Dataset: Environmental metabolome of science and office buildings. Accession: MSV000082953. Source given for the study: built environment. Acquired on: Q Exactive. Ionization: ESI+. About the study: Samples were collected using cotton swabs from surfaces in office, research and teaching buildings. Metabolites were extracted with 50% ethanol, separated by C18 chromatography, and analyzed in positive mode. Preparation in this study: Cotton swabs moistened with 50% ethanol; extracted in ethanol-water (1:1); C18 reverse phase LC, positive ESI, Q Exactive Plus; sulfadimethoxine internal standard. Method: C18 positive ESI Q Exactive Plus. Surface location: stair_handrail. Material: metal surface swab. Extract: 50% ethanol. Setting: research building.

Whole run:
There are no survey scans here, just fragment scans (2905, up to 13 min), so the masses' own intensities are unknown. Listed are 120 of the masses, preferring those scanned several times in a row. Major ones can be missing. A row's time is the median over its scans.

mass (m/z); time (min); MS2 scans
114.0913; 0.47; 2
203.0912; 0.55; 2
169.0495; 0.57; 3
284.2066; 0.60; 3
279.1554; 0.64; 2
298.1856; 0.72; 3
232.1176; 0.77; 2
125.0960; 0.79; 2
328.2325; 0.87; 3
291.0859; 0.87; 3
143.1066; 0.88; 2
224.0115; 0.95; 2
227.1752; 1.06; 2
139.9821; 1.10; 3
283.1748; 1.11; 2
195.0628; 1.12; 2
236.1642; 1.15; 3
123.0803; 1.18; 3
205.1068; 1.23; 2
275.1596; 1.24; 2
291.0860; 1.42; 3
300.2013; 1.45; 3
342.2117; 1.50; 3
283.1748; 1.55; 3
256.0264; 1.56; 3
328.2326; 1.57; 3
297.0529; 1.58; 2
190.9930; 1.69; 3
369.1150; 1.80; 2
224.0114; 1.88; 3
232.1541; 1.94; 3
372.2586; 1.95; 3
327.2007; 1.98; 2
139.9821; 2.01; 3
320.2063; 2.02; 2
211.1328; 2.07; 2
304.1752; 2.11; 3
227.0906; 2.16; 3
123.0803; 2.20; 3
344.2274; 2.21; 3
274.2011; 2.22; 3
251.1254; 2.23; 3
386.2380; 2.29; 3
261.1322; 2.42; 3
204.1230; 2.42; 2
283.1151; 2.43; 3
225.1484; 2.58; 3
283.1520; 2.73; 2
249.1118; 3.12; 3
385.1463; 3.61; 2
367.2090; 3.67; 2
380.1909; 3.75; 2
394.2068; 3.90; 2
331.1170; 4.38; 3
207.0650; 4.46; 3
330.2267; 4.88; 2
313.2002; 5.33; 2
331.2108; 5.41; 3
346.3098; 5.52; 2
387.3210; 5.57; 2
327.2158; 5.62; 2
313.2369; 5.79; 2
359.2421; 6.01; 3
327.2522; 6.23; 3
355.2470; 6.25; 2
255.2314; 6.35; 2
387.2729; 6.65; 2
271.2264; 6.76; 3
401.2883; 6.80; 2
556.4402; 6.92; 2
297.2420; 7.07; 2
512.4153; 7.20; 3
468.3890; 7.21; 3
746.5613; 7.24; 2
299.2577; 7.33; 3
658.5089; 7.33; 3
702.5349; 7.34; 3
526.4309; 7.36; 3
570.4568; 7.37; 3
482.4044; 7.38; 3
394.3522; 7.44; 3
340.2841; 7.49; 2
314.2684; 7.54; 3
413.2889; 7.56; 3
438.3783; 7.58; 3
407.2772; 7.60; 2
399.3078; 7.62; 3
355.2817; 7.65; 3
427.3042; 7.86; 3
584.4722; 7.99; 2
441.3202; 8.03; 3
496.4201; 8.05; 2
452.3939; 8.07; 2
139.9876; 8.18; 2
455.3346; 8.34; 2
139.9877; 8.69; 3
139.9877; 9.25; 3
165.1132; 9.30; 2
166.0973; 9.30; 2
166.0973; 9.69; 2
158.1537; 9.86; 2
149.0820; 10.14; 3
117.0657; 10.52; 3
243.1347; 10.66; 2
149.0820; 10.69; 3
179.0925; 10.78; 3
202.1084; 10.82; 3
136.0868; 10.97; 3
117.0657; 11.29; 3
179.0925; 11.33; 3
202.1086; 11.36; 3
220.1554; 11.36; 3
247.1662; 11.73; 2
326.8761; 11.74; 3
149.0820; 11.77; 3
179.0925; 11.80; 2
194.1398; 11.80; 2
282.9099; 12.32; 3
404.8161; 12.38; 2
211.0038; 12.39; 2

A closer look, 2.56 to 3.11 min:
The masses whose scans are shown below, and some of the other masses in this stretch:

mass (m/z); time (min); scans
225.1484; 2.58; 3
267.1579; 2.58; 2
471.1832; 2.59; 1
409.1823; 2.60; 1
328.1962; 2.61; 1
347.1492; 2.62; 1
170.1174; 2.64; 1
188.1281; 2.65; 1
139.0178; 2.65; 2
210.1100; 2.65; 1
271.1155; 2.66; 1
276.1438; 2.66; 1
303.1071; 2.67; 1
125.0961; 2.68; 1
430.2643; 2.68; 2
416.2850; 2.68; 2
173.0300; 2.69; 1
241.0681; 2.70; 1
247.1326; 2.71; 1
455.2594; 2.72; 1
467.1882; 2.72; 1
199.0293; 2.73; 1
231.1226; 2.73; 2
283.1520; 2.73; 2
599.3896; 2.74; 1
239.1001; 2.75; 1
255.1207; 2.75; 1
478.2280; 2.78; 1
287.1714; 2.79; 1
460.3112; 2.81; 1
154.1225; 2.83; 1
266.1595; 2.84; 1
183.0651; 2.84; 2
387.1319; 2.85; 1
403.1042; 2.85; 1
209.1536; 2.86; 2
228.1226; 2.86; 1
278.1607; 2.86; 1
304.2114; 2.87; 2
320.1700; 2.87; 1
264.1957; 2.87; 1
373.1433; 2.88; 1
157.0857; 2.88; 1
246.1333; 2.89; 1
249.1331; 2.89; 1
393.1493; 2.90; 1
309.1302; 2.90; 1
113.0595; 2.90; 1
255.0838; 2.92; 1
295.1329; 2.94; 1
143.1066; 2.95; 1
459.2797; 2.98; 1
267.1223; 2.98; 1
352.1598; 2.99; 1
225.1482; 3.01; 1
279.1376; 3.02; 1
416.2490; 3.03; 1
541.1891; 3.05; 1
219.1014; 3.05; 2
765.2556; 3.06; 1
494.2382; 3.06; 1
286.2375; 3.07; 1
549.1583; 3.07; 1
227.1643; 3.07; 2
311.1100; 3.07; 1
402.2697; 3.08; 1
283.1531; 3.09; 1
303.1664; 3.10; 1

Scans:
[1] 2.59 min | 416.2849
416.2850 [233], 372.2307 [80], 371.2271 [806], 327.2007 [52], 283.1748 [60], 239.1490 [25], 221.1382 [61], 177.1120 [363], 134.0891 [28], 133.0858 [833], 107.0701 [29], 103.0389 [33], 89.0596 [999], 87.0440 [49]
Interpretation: Likely formula C18H38O9 ([M+NH4]+, ion C18H42NO9+). Class: Organooxygen compounds.
Fragment ions: 416.2850 C18H42NO9+ precursor; 371.2271 C16H35O9+ loss of C2H7N; 327.2007 C14H31O8+ loss of C4H11NO; 283.1748 C12H27O7+; 221.1382 C10H21O5+; 177.1120 C8H17O4+; 133.0858 C6H13O3+; 89.0596 C4H9O2+; 87.0440 C4H7O2+
Possible structures for C18H38O9 [M+NH4]+ (probability): 3,6,9,12,15,18,21,24-octaoxahexacosan-1-ol, CCOCCOCCOCCOCCOCCOCCOCCOCCO (41%); other (59%)

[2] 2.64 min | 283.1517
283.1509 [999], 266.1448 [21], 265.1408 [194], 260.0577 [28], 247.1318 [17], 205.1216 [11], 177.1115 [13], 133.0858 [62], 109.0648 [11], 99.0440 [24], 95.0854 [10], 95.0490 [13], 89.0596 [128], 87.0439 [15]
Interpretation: Tentative composition C13H24NaO5+. This scan alone may not settle the call.
Fragment ions: 283.1509 C13H24NaO5+ precursor; 265.1408 C13H22NaO4+ loss of H2O; 205.1216 C13H17O2+; 177.1115 C8H17O4+; 133.0858 C6H13O3+; 109.0648 C7H9O+; 99.0440 C5H7O2+; 95.0854 C7H11+; 95.0490 C6H7O+; 89.0596 C4H9O2+; 87.0439 C4H7O2+

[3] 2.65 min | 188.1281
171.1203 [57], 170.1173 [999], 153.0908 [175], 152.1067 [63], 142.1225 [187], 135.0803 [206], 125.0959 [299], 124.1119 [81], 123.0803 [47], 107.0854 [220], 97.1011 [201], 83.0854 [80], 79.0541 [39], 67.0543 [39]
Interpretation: Tentatively 9-amino-9-oxononanoic acid, NC(=O)CCCCCCCC(=O)O (C9H17NO3, [M+H]+). Class: Fatty Acyls.
Fragment ions: 170.1173 C9H16NO2+ loss of H2O; 153.0908 C9H13O2+ loss of H2O + NH3; 152.1067 C9H14NO+ loss of 2 H2O; 142.1225 C8H16NO+ loss of CH2O2; 135.0803 C9H11O+ loss of 2 H2O + NH3; 125.0959 C8H13O+ loss of CH5NO2; 124.1119 C8H14N+ loss of CH2O2 + H2O; 123.0803 C8H11O+; 107.0854 C8H11+; 97.1011 C7H13+ loss of C2H5NO3; 83.0854 C6H11+
Possible structures for C9H17NO3 [M+H]+ (probability): 9-amino-9-oxononanoic acid, NC(=O)CCCCCCCC(=O)O (52%); 8-amino-7-oxononanoic acid, CC(N)C(=O)CCCCCC(=O)O (7%); 8-amino-2-methyl-8-oxooctanoic acid, CC(CCCCCC(N)=O)C(=O)O (5%); other (36%)

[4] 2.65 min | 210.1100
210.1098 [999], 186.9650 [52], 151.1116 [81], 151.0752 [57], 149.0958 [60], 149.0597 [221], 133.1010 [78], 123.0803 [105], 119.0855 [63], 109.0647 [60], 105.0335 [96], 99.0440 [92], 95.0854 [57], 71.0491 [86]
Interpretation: Appears at about the same time as scan 3, and the two masses fit one molecule, C9H17NO3, as [M+H]+ there and [M+Na]+ here. So this ion is probably C9H17NNaO3+.
Fragment ions: 210.1098 C9H17NNaO3+ precursor; 151.0752 C9H11O2+; 123.0803 C8H11O+; 119.0855 C9H11+; 109.0647 C7H9O+; 105.0335 C7H5O+; 99.0440 C5H7O2+; 95.0854 C7H11+; 71.0491 C4H7O+

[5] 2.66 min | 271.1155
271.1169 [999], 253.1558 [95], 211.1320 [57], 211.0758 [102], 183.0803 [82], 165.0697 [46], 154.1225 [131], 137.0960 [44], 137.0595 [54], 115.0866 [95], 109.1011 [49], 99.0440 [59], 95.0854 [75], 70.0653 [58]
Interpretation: By mass alone: 137.0595 C8H9O2+, 115.0866 C5H11N2O+, 109.1011 C8H13+, 99.0440 C5H7O2+, 95.0854 C7H11+, 70.0653 C4H8N+. Commonly read as 70.0653 (proline immonium), though other structures fit. No formula scored well. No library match.

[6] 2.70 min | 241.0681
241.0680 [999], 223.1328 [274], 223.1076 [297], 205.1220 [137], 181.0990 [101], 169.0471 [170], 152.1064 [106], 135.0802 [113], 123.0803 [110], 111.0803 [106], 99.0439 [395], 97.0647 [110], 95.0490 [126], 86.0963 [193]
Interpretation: By mass alone: 111.0803 C7H11O+, 99.0439 C5H7O2+, 97.0647 C6H9O+, 95.0490 C6H7O+. No formula scored well. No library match.

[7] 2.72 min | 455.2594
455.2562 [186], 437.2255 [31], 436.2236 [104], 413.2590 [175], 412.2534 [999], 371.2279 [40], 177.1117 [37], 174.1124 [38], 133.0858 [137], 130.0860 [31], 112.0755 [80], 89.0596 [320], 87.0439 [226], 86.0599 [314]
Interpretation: Neutral losses: HNCO to 412.2534. By mass alone: 133.0858 C6H13O3+, 112.0755 C6H10NO+, 89.0596 C4H9O2+, 87.0439 C4H7O2+, 86.0599 C4H8NO+. Commonly read as 89.0596 (polyethylene glycol unit), though other structures fit. Candidate ion formulas, none certain: C19H39N2O10+, score 0.21. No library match.

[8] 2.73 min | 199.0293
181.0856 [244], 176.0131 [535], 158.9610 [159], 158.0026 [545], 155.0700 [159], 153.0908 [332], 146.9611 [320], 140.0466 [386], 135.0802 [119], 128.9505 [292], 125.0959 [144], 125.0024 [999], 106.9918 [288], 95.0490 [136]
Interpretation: No formula scored well. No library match.

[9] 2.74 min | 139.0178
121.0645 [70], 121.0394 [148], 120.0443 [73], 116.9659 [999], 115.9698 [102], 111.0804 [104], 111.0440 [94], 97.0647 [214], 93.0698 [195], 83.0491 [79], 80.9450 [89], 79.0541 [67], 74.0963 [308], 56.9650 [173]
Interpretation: No formula scored well. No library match.

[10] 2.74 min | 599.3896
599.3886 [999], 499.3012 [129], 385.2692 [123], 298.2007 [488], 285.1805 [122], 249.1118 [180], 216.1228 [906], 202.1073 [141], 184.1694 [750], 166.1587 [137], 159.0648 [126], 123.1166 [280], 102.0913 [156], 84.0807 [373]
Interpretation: Tentative composition C31H55N2O9+.
Fragment ions: 599.3886 C31H55N2O9+ precursor; 499.3012 C25H43N2O8+; 385.2692 C20H37N2O5+; 298.2007 C16H28NO4+; 285.1805 C14H25N2O4+; 249.1118 C14H17O4+; 216.1228 C10H18NO4+; 202.1073 C9H16NO4+; 184.1694 C11H22NO+; 166.1587 C11H20N+; 159.0648 C7H11O4+; 123.1166 C9H15+; 102.0913 C5H12NO+; 84.0807 C5H10N+

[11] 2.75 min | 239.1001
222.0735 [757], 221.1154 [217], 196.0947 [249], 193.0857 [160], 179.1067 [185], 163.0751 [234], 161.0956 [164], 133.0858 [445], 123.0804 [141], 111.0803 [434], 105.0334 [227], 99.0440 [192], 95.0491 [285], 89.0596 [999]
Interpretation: Likely formula C9H16N2O4 ([M+Na]+, ion C9H16N2NaO4+). This ion alone may not settle the call.
Fragment ions: 222.0735 C9H13NNaO4+ loss of NH3; 196.0947 C8H15NNaO3+ loss of HNCO; 133.0858 C6H13O3+; 123.0804 C8H11O+; 111.0803 C7H11O+; 105.0334 C7H5O+; 99.0440 C5H7O2+; 95.0491 C6H7O+; 89.0596 C4H9O2+

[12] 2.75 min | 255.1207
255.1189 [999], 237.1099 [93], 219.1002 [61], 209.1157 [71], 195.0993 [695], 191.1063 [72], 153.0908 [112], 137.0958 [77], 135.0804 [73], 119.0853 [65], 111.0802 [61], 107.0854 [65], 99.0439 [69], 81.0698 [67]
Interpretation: Tentative composition C11H20NaO5+.
Fragment ions: 255.1189 C11H20NaO5+ precursor; 237.1099 C11H18NaO4+ loss of H2O; 195.0993 C9H16NaO3+ loss of C2H4O2; 153.0908 C9H13O2+; 137.0958 C9H13O+; 135.0804 C9H11O+; 119.0853 C9H11+; 111.0802 C7H11O+; 107.0854 C8H11+; 99.0439 C5H7O2+; 81.0698 C6H9+

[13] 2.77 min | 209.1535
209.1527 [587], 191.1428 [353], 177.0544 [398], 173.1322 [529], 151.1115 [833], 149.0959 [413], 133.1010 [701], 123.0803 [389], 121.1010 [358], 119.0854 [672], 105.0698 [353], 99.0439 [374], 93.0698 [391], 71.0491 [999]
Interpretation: Neutral losses: H2O to 191.1428, 2 H2O to 173.1322. Candidate ion formulas, none certain: C13H21O2+, score 0.89. Assuming C13H21O2+: assigned product ions: 191.1428 C13H19O+, 173.1322 C13H17+, 151.1115 C10H15O+, 149.0959 C10H13O+, 133.1010 C10H13+, 123.0803 C8H11O+, 121.1010 C9H13+, 119.0854 C9H11+, 105.0698 C8H9+, 99.0439 C5H7O2+, 93.0698 C7H9+, 71.0491 C4H7O+. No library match. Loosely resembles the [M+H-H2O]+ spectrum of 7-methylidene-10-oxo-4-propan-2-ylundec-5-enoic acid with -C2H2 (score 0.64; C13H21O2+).

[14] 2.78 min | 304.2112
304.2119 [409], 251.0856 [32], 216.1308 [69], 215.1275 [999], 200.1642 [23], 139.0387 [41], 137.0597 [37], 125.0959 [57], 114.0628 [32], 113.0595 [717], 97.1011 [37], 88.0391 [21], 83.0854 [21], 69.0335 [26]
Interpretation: Likely formula C15H26O5 ([M+NH4]+, ion C15H30NO5+). This scan alone may not settle the call.
Fragment ions: 304.2119 C15H30NO5+ precursor; 215.1275 C11H19O4+ loss of C4H11NO; 139.0387 C7H7O3+; 125.0959 C8H13O+; 113.0595 C6H9O2+

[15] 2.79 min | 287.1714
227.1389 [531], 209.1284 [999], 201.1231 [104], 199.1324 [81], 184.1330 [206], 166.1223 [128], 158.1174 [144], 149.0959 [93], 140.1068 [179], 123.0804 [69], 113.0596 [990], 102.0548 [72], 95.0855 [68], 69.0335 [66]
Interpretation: By mass alone: 166.1223 C10H16NO+, 158.1174 C8H16NO2+, 149.0959 C10H13O+, 140.1068 C8H14NO+, 123.0804 C8H11O+, 113.0596 C6H9O2+, 102.0548 C4H8NO2+, 95.0855 C7H11+, 69.0335 C4H5O+. Candidate ion formulas, none certain: C12H23N4O4+, score 0.14. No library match.

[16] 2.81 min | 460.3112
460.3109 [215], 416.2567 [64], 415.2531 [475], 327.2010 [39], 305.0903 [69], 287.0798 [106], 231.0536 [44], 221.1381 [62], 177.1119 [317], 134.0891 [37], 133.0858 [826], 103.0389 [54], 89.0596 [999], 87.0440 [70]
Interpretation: Tentatively PEG-10EO, CCOCCOCCOCCOCCOCCOCCOCCOCCOCCO (C20H42O10, [M+NH4]+). Class: Organooxygen compounds.
Fragment ions: 460.3109 C20H46NO10+ precursor; 415.2531 C18H39O10+ loss of C2H7N; 221.1381 C10H21O5+; 177.1119 C8H17O4+; 133.0858 C6H13O3+; 103.0389 C4H7O3+; 89.0596 C4H9O2+; 87.0440 C4H7O2+
Possible structures for C20H42O10 [M+NH4]+ (probability): PEG-10EO, CCOCCOCCOCCOCCOCCOCCOCCOCCOCCO (54%); other (46%)

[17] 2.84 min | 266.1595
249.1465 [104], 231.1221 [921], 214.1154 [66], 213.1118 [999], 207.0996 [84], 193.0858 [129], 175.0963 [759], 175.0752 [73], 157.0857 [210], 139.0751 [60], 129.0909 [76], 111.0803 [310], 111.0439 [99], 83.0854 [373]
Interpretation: A weak lead: MG 8:1;O2, C11H20O6, [M+NH4]+.
Fragment ions: 231.1221 C11H19O5+ loss of H2O + NH3; 213.1118 C11H17O4+ loss of 2 H2O + NH3; 175.0963 C8H15O4+ loss of C3H9NO2; 157.0857 C8H13O3+; 139.0751 C8H11O2+; 129.0909 C7H13O2+; 111.0803 C7H11O+; 111.0439 C6H7O2+; 83.0854 C6H11+

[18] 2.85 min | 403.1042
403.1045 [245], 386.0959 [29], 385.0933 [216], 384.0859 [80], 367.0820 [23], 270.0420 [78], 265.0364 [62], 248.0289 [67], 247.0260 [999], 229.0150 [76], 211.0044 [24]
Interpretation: Likely iron adduct ion: FeC16H27O8+.

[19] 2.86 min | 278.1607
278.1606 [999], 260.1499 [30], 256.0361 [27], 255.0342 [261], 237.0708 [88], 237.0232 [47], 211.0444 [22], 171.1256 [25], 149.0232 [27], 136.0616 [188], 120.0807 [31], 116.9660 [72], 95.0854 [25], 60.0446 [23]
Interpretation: Neutral losses: H2O to 260.1499. By mass alone: 136.0616 C5H6N5+, 120.0807 C8H10N+, 95.0854 C7H11+, 60.0446 C2H6NO+. Commonly read as 136.0616 (protonated adenine), though other structures fit. No formula scored well. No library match.

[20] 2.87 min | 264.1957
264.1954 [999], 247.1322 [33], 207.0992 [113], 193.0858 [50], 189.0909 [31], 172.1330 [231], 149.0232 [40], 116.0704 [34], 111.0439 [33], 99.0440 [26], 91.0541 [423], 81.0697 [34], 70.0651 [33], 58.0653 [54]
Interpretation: Likely formula C16H26NO2 ([M]+, ion C16H26NO2+).
Fragment ions: 264.1954 C16H26NO2+ precursor; 172.1330 C9H18NO2+ loss of C7H8; 116.0704 C5H10NO2+; 111.0439 C6H7O2+; 99.0440 C5H7O2+; 91.0541 C7H7+; 81.0697 C6H9+; 70.0651 C4H8N+; 58.0653 C3H8N+
Possible structures for C16H26NO2 [M]+ (probability): C[N+](C)(CCCCCCC(=O)O)Cc1ccccc1 (in silico) (9%); CCCCOC(=O)CC[N+](C)(C)Cc1ccccc1 (in silico) (6%); other (85%)

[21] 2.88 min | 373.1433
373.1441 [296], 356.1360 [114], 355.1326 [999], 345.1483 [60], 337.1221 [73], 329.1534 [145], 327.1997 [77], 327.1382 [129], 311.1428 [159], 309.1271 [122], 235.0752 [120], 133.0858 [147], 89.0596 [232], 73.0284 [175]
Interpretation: Neutral losses: H2O to 355.1326, CO2 to 329.1534, CH2O2 to 327.1382, CH2O2 + H2O to 309.1271. By mass alone: 133.0858 C6H13O3+, 89.0596 C4H9O2+, 73.0284 C3H5O2+. Commonly read as 89.0596 (polyethylene glycol unit), though other structures fit. No formula scored well. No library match.

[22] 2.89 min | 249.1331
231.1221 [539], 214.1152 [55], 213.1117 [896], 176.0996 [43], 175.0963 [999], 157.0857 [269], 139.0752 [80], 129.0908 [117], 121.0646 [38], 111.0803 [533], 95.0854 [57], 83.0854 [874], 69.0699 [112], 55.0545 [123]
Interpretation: Elutes with scan 17, and together they fit one molecule, C11H20O6, as [M+NH4]+ there and [M+H]+ here. A weak lead: MG 8:1;O2, C11H20O6, [M+H]+.
Fragment ions: 231.1221 C11H19O5+ loss of H2O; 213.1117 C11H17O4+ loss of 2 H2O; 175.0963 C8H15O4+ loss of C3H6O2; 157.0857 C8H13O3+ loss of C3H8O3; 139.0752 C8H11O2+; 129.0908 C7H13O2+; 111.0803 C7H11O+; 95.0854 C7H11+; 83.0854 C6H11+; 69.0699 C5H9+; 55.0545 C4H7+

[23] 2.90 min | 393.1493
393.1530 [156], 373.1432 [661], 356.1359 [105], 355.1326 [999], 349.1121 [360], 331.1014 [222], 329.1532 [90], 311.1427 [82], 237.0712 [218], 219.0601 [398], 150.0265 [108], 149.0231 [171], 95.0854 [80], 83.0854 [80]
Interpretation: Neutral losses: HF to 373.1432. By mass alone: 95.0854 C7H11+, 83.0854 C6H11+. No formula scored well. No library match.

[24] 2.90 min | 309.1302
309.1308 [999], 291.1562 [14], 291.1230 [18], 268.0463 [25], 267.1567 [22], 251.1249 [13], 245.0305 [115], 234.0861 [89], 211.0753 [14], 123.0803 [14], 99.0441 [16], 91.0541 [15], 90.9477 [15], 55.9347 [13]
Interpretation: Tentative composition C14H22NaO6+. This scan alone may not settle the call.

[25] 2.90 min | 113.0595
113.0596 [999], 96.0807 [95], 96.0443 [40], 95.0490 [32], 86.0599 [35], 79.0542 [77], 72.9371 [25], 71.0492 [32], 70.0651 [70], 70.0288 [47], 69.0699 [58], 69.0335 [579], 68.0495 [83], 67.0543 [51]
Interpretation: By mass alone: 95.0490 C6H7O+, 79.0542 C6H7+, 71.0492 C4H7O+, 70.0288 C3H4NO+, 69.0699 C5H9+, 69.0335 C4H5O+, 68.0495 C4H6N+, 67.0543 C5H7+. No formula scored well. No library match.

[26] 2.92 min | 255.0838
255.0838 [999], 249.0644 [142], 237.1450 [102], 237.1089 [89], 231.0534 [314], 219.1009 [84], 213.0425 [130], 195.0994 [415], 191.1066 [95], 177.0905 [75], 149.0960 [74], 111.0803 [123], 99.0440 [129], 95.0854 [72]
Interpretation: Tentative composition C10H16NaO6+. This ion alone may not settle the call.
Fragment ions: 255.0838 C10H16NaO6+ precursor; 111.0803 C7H11O+; 99.0440 C5H7O2+; 95.0854 C7H11+

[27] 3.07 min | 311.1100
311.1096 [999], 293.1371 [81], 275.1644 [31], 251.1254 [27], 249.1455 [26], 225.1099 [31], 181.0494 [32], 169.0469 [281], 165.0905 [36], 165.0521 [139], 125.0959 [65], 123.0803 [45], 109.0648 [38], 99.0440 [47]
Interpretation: Tentative composition C13H20NaO7+.
Fragment ions: 311.1096 C13H20NaO7+ precursor; 225.1099 C10H18NaO4+ loss of C3H2O3; 181.0494 C9H9O4+; 169.0469 C6H10NaO4+; 165.0905 C10H13O2+; 165.0521 C7H10NaO3+; 125.0959 C8H13O+; 123.0803 C8H11O+; 109.0648 C7H9O+; 99.0440 C5H7O2+

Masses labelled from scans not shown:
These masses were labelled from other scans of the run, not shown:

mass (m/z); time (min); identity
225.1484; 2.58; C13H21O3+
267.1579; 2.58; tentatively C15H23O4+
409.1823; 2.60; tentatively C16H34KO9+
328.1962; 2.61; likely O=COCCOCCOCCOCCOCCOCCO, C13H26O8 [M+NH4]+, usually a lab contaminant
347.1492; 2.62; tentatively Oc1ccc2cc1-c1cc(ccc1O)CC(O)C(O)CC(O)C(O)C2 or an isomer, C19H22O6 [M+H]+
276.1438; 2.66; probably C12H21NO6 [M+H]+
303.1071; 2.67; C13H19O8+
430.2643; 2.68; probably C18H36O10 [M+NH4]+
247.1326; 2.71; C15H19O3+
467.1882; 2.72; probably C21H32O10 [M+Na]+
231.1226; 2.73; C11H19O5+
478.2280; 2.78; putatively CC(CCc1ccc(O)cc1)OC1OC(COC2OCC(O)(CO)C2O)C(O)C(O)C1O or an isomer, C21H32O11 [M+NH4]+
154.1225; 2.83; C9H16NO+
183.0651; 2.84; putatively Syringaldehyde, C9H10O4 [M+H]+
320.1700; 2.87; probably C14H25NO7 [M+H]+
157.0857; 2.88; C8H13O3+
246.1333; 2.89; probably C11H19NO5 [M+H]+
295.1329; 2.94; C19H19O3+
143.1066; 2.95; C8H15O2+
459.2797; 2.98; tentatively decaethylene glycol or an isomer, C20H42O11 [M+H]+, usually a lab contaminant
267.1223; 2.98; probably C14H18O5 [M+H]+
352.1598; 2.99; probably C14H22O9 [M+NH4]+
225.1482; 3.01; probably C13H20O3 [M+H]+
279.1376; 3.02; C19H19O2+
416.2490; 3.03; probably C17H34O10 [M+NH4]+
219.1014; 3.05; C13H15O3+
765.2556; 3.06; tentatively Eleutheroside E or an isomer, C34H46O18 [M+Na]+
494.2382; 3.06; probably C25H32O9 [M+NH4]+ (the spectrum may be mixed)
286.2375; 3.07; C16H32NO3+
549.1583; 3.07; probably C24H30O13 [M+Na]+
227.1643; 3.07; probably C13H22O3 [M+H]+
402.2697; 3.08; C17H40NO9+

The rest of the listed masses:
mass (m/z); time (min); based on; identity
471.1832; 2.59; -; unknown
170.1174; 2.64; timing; probably [M+H-H2O]+ of the molecule that gives 188.1281 (tentatively 9-amino-9-oxononanoic acid)
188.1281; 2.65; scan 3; tentatively 9-amino-9-oxononanoic acid, C9H17NO3 [M+H]+
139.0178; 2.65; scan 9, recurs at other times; unknown (perhaps background, or a peak's tail)
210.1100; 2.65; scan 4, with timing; probably [M+Na]+ of the molecule that gives 188.1281 (tentatively 9-amino-9-oxononanoic acid)
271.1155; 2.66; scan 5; unknown
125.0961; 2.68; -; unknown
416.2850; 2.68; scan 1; probably C18H38O9 [M+NH4]+
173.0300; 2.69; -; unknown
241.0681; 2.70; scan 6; unknown
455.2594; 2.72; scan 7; unknown
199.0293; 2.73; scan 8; unknown
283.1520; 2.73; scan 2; tentatively C13H24NaO5+
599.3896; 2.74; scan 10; tentatively C31H55N2O9+
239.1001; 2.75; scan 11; probably C9H16N2O4 [M+Na]+
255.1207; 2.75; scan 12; tentatively C11H20NaO5+
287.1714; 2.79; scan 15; unknown
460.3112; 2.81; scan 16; tentatively PEG-10EO, C20H42O10 [M+NH4]+, usually a lab contaminant
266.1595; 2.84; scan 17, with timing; probably [M+NH4]+ of the molecule that gives 249.1331 (tentatively MG 8:1;O2)
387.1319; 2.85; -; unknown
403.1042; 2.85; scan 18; probably an iron adduct ion
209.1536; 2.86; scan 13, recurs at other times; unknown (perhaps background, or a peak's tail)
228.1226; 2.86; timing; probably [M+H-H2O]+ of the molecule that gives 246.1333 (C11H19NO5)
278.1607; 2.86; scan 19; unknown
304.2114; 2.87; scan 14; probably C15H26O5 [M+NH4]+
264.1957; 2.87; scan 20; probably C16H26NO2 [M]+
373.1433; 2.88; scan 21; unknown
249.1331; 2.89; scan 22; tentatively MG 8:1;O2, C11H20O6 [M+H]+
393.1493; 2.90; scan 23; unknown
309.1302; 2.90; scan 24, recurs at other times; tentatively C14H22NaO6+ (perhaps background, or a peak's tail)
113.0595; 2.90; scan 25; unknown
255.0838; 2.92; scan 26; tentatively C10H16NaO6+
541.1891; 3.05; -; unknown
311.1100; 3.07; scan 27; tentatively C13H20NaO7+
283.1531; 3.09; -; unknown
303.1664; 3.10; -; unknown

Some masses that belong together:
- At 2.65 min, 3 masses probably come from one molecule, tentatively 9-amino-9-oxononanoic acid (C9H17NO3): 188.1281 [M+H]+, 210.1100 [M+Na]+ and 170.1174 [M+H-H2O]+.
- At 2.89 min, 2 masses probably come from one molecule, C11H19NO5: 246.1333 [M+H]+ and 228.1226 [M+H-H2O]+.
- At 2.89 min, 2 masses probably come from one molecule, tentatively MG 8:1;O2 (C11H20O6): 249.1331 [M+H]+ and 266.1595 [M+NH4]+.